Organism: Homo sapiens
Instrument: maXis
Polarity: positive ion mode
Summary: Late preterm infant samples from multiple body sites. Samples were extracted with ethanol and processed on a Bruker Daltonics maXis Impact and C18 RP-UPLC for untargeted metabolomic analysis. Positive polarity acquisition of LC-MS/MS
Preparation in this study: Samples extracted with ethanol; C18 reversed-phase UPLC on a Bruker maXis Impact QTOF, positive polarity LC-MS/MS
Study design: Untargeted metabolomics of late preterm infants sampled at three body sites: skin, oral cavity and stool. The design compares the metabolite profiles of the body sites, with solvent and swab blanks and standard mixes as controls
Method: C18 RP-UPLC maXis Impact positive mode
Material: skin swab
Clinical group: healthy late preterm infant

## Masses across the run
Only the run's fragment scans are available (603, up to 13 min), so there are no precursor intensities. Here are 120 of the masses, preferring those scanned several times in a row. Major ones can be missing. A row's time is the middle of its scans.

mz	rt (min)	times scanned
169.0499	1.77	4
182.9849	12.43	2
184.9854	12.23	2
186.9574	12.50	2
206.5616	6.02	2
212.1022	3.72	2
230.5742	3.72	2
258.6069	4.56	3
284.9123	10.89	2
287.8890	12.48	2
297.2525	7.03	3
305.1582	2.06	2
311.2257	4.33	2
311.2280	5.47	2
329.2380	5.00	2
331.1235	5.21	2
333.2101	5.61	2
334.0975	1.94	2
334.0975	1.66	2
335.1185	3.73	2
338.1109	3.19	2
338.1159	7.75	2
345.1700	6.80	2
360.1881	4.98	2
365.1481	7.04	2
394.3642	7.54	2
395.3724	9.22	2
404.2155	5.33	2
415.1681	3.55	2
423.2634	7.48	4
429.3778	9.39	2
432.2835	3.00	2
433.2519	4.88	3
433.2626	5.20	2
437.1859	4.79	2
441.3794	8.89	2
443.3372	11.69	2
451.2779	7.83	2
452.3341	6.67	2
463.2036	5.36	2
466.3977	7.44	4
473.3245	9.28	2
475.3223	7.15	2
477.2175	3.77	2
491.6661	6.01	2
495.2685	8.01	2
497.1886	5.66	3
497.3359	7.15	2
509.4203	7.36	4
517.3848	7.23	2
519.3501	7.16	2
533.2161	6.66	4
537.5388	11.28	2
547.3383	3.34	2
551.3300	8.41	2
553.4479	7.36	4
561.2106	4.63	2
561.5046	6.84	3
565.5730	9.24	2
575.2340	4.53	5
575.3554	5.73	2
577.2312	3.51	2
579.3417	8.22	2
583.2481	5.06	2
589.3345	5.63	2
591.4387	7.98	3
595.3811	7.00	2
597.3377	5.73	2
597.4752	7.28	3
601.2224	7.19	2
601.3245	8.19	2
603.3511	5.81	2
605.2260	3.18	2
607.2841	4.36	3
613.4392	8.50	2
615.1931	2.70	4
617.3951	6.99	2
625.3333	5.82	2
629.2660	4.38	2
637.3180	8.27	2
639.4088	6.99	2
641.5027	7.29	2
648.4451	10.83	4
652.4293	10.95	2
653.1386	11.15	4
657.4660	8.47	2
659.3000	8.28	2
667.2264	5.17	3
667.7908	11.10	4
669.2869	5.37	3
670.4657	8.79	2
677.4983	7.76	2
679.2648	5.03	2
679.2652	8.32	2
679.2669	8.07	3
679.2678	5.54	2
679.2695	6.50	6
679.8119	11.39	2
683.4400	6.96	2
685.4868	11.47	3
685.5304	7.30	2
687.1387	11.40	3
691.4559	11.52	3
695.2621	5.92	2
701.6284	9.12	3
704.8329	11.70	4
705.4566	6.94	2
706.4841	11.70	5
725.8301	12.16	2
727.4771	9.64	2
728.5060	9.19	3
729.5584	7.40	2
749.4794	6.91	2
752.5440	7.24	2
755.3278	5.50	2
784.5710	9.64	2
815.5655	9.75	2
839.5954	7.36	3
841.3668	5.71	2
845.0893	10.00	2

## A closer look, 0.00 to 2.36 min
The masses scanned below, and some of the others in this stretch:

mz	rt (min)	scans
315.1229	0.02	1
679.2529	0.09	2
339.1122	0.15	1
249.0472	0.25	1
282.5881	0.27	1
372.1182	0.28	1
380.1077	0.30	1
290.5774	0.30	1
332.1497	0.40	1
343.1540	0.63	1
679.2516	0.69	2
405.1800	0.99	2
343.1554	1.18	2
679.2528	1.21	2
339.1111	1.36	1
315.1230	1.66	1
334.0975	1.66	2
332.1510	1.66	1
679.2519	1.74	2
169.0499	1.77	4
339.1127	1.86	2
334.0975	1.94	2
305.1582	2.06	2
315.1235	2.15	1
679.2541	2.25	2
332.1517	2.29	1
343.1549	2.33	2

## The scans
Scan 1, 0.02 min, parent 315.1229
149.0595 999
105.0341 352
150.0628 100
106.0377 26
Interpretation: Tentatively Diethylene glycol dibenzoate, O=C(OCCOCCOC(=O)c1ccccc1)c1ccccc1 (C18H18O5, [M+H]+).
Candidates for C18H18O5 [M+H]+, with the chance of each: Diethylene glycol dibenzoate, O=C(OCCOCCOC(=O)c1ccccc1)c1ccccc1 0.56; other 0.44
Assigned peaks: 105.0341: C7H5O+; 149.0595: C9H9O2+

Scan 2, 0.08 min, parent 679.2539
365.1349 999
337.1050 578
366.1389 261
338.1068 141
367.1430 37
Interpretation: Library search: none. Tentative formulas, best first: C33H43O15+ 0.09.

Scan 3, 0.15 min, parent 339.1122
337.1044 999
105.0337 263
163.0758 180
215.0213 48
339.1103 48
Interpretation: Tentatively Diethylene glycol dibenzoate, O=C(OCCOCCOC(=O)c1ccccc1)c1ccccc1 (C18H18O5, [M+Na]+). The selected precursor is its M+2 isotope peak.

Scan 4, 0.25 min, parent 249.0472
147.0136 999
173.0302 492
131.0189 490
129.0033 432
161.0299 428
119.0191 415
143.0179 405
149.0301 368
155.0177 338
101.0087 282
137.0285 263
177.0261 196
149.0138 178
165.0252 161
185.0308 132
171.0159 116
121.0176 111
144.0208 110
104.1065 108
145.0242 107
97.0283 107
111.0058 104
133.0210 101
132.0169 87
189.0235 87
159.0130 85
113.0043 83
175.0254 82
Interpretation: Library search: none. Tentative formulas, best first: C6H9N4O7+ 0.16. Mass differences fit CH2O2 + H2O to 185.0308.

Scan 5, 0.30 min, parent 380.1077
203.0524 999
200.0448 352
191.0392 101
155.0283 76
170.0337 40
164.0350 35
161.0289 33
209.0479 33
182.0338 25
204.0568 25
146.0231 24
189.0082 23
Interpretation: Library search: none. Tentative formulas, best first: C20H18N3O3S+ 0.26; C16H18N3O8+ 0.22. Mass differences fit C6H12O6 to 200.0448.

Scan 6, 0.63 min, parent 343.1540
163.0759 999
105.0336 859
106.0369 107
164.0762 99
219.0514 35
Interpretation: Tentatively Di(propylene glycol) dibenzoate, CC(COCC(C)OC(=O)c1ccccc1)OC(=O)c1ccccc1 (C20H22O5, [M+H]+).
Candidates for C20H22O5 [M+H]+, with the chance of each: Di(propylene glycol) dibenzoate, CC(COCC(C)OC(=O)c1ccccc1)OC(=O)c1ccccc1 0.61; 2-(2-benzoyloxypropoxy)propyl benzoate, CC(COC(=O)c1ccccc1)OCC(C)OC(=O)c1ccccc1 0.11; 3-(3-benzoyloxypropoxy)propyl benzoate, O=C(OCCCOCCCOC(=O)c1ccccc1)c1ccccc1 0.10; 2-(1-benzoyloxypropan-2-yloxy)propyl benzoate, CC(COC(=O)c1ccccc1)OC(C)COC(=O)c1ccccc1 0.09; other 0.09
Assigned peaks: 105.0336: C7H5O+; 163.0759: C10H11O2+

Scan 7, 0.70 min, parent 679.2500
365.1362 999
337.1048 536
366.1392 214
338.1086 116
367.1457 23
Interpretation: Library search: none. Tentative formulas, best first: C29H43O18+ 0.08.

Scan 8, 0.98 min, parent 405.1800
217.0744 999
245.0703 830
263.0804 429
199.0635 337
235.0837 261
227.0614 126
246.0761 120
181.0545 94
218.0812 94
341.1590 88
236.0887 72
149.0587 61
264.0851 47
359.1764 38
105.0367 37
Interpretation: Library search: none. Tentative formulas, best first: C16H29N4O6S+ 0.10.

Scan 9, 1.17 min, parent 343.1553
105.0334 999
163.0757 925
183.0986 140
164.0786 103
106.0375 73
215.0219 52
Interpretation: Tentatively Di(propylene glycol) dibenzoate, CC(COCC(C)OC(=O)c1ccccc1)OC(=O)c1ccccc1 (C20H22O5, [M+H]+).
Candidates for C20H22O5 [M+H]+, with the chance of each: Di(propylene glycol) dibenzoate, CC(COCC(C)OC(=O)c1ccccc1)OC(=O)c1ccccc1 0.60; 2-(2-benzoyloxypropoxy)propyl benzoate, CC(COC(=O)c1ccccc1)OCC(C)OC(=O)c1ccccc1 0.11; 3-(3-benzoyloxypropoxy)propyl benzoate, O=C(OCCCOCCCOC(=O)c1ccccc1)c1ccccc1 0.10; 2-(1-benzoyloxypropan-2-yloxy)propyl benzoate, CC(COC(=O)c1ccccc1)OC(C)COC(=O)c1ccccc1 0.09; other 0.10
Assigned peaks: 105.0334: C7H5O+; 163.0757: C10H11O2+

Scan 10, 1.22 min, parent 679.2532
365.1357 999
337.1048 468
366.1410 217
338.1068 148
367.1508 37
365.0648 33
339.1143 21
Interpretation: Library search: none. Tentative formulas, best first: C40H39O10+ 0.18.

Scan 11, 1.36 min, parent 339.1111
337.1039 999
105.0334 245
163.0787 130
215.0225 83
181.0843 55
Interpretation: Tentatively Diethylene glycol dibenzoate, O=C(OCCOCCOC(=O)c1ccccc1)c1ccccc1 (C18H18O5, [M+Na]+). The selected precursor is its M+2 isotope peak.

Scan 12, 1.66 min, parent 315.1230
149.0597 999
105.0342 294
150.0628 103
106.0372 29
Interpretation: Tentatively Diethylene glycol dibenzoate, O=C(OCCOCCOC(=O)c1ccccc1)c1ccccc1 (C18H18O5, [M+H]+).
Candidates for C18H18O5 [M+H]+, with the chance of each: Diethylene glycol dibenzoate, O=C(OCCOCCOC(=O)c1ccccc1)c1ccccc1 0.56; other 0.44
Assigned peaks: 105.0342: C7H5O+; 149.0597: C9H9O2+

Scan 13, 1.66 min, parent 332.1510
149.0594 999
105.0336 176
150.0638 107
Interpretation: Elutes with scan 12, and the two masses fit one molecule, C18H18O5, as [M+H]+ there and [M+NH4]+ here. Diethylene glycol dibenzoate, O=C(OCCOCCOC(=O)c1ccccc1)c1ccccc1; C18H18O5, [M+NH4]+. No standard was run. Class: Benzene and substituted derivatives.
Candidates for C18H18O5 [M+NH4]+, with the chance of each: Diethylene glycol dibenzoate, O=C(OCCOCCOC(=O)c1ccccc1)c1ccccc1 0.97; other 0.03
Assigned peaks: 105.0336: C7H5O+ benzoyl; 149.0594: C9H9O2+

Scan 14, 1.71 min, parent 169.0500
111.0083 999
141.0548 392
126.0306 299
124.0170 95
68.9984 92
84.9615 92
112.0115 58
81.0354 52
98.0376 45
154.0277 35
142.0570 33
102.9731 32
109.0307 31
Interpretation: Tentatively 2,6-Dimethoxyquinone, COC1=CC(=O)C=C(OC)C1=O (C8H8O4, [M+H]+). Class: Organooxygen compounds.
Candidates for C8H8O4 [M+H]+, with the chance of each: 2,6-Dimethoxyquinone, COC1=CC(=O)C=C(OC)C1=O 0.60; 2,5-Dimethoxy-1,4-benzoquinone, COC1=CC(=O)C(OC)=CC1=O 0.14; 4,5-dimethoxycyclohexa-3,5-diene-1,2-dione, COC1=CC(=O)C(=O)C=C1OC 0.05; 3,5-dimethoxycyclohexa-3,5-diene-1,2-dione, COC1=CC(=O)C(=O)C(OC)=C1 0.04; other 0.17
Assigned peaks: 68.9984: C3HO2+; 81.0354: C5H5O+; 111.0083: C5H3O3+; 141.0548: C7H9O3+

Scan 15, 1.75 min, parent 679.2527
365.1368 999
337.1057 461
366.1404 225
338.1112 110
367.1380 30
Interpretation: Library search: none. Tentative formulas, best first: C40H39O10+ 0.12.

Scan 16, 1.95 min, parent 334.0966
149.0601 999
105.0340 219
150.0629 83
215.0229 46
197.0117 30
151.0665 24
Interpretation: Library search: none. Formula: undetermined.

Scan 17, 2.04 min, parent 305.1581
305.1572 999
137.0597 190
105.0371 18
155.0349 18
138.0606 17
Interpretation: [M+Na]+ of C12H26O7, probably Hexaethylene glycol, OCCOCCOCCOCCOCCOCCO. Another ion of the same compound would help confirm this.
Assigned peaks: 137.0597: C8H9O2+; 305.1572: C12H26NaO7+ precursor

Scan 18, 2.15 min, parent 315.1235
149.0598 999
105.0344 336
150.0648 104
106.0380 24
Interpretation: Tentatively Diethylene glycol dibenzoate, O=C(OCCOCCOC(=O)c1ccccc1)c1ccccc1 (C18H18O5, [M+H]+).
Candidates for C18H18O5 [M+H]+, with the chance of each: Diethylene glycol dibenzoate, O=C(OCCOCCOC(=O)c1ccccc1)c1ccccc1 0.56; other 0.44
Assigned peaks: 105.0344: C7H5O+; 149.0598: C9H9O2+

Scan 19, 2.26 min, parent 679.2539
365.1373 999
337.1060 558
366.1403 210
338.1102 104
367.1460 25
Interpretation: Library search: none. Tentative formulas, best first: C40H39O10+ 0.17.

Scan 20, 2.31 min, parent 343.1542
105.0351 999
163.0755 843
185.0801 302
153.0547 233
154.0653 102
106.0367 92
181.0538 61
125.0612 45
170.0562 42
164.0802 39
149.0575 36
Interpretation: Tentatively Di(propylene glycol) dibenzoate, CC(COCC(C)OC(=O)c1ccccc1)OC(=O)c1ccccc1 (C20H22O5, [M+H]+).
Candidates for C20H22O5 [M+H]+, with the chance of each: Di(propylene glycol) dibenzoate, CC(COCC(C)OC(=O)c1ccccc1)OC(=O)c1ccccc1 0.58; 2-(2-benzoyloxypropoxy)propyl benzoate, CC(COC(=O)c1ccccc1)OCC(C)OC(=O)c1ccccc1 0.11; 3-(3-benzoyloxypropoxy)propyl benzoate, O=C(OCCCOCCCOC(=O)c1ccccc1)c1ccccc1 0.10; 2-(1-benzoyloxypropan-2-yloxy)propyl benzoate, CC(COC(=O)c1ccccc1)OC(C)COC(=O)c1ccccc1 0.09; other 0.12
Assigned peaks: 105.0351: C7H5O+; 125.0612: C7H9O2+; 153.0547: C8H9O3+; 163.0755: C10H11O2+; 185.0801: C9H13O4+

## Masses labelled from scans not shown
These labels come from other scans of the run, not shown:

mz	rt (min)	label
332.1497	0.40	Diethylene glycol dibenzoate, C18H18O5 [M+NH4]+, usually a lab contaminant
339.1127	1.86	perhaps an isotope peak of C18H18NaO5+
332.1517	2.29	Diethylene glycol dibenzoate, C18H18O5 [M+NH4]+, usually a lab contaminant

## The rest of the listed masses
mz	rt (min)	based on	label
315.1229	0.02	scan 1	tentatively Diethylene glycol dibenzoate, C18H18O5 [M+H]+, usually a lab contaminant
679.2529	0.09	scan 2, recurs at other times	no label (perhaps background, or a peak's tail)
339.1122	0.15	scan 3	perhaps an isotope peak of C18H18NaO5+
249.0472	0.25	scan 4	no label
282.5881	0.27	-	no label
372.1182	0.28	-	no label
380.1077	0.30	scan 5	no label
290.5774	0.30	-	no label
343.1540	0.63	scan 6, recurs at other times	tentatively Di(propylene glycol) dibenzoate, C20H22O5 [M+H]+, usually a lab contaminant (perhaps background, or a peak's tail)
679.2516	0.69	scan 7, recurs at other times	no label (perhaps background, or a peak's tail)
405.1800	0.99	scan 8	no label
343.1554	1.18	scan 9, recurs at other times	tentatively Di(propylene glycol) dibenzoate, C20H22O5 [M+H]+, usually a lab contaminant (perhaps background, or a peak's tail)
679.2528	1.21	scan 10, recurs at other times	no label (perhaps background, or a peak's tail)
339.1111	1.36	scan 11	perhaps an isotope peak of C18H18NaO5+
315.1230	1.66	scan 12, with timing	probably [M+H]+ of the molecule that gives 332.1510 (Diethylene glycol dibenzoate), usually a lab contaminant
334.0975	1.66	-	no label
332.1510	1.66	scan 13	Diethylene glycol dibenzoate, C18H18O5 [M+NH4]+, usually a lab contaminant
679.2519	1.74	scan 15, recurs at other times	no label (perhaps background, or a peak's tail)
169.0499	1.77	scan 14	tentatively 2,6-Dimethoxyquinone, C8H8O4 [M+H]+
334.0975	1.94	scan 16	no label
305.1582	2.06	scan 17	likely Hexaethylene glycol, C12H26O7 [M+Na]+, usually a lab contaminant
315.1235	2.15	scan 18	tentatively Diethylene glycol dibenzoate, C18H18O5 [M+H]+, usually a lab contaminant
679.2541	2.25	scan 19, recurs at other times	no label (perhaps background, or a peak's tail)
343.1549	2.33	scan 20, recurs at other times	tentatively Di(propylene glycol) dibenzoate, C20H22O5 [M+H]+, usually a lab contaminant (perhaps background, or a peak's tail)

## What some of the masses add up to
- At 1.66 min, 2 masses probably come from one molecule, Diethylene glycol dibenzoate (C18H18O5), usually a lab contaminant: 332.1510 [M+NH4]+ and 315.1230 [M+H]+.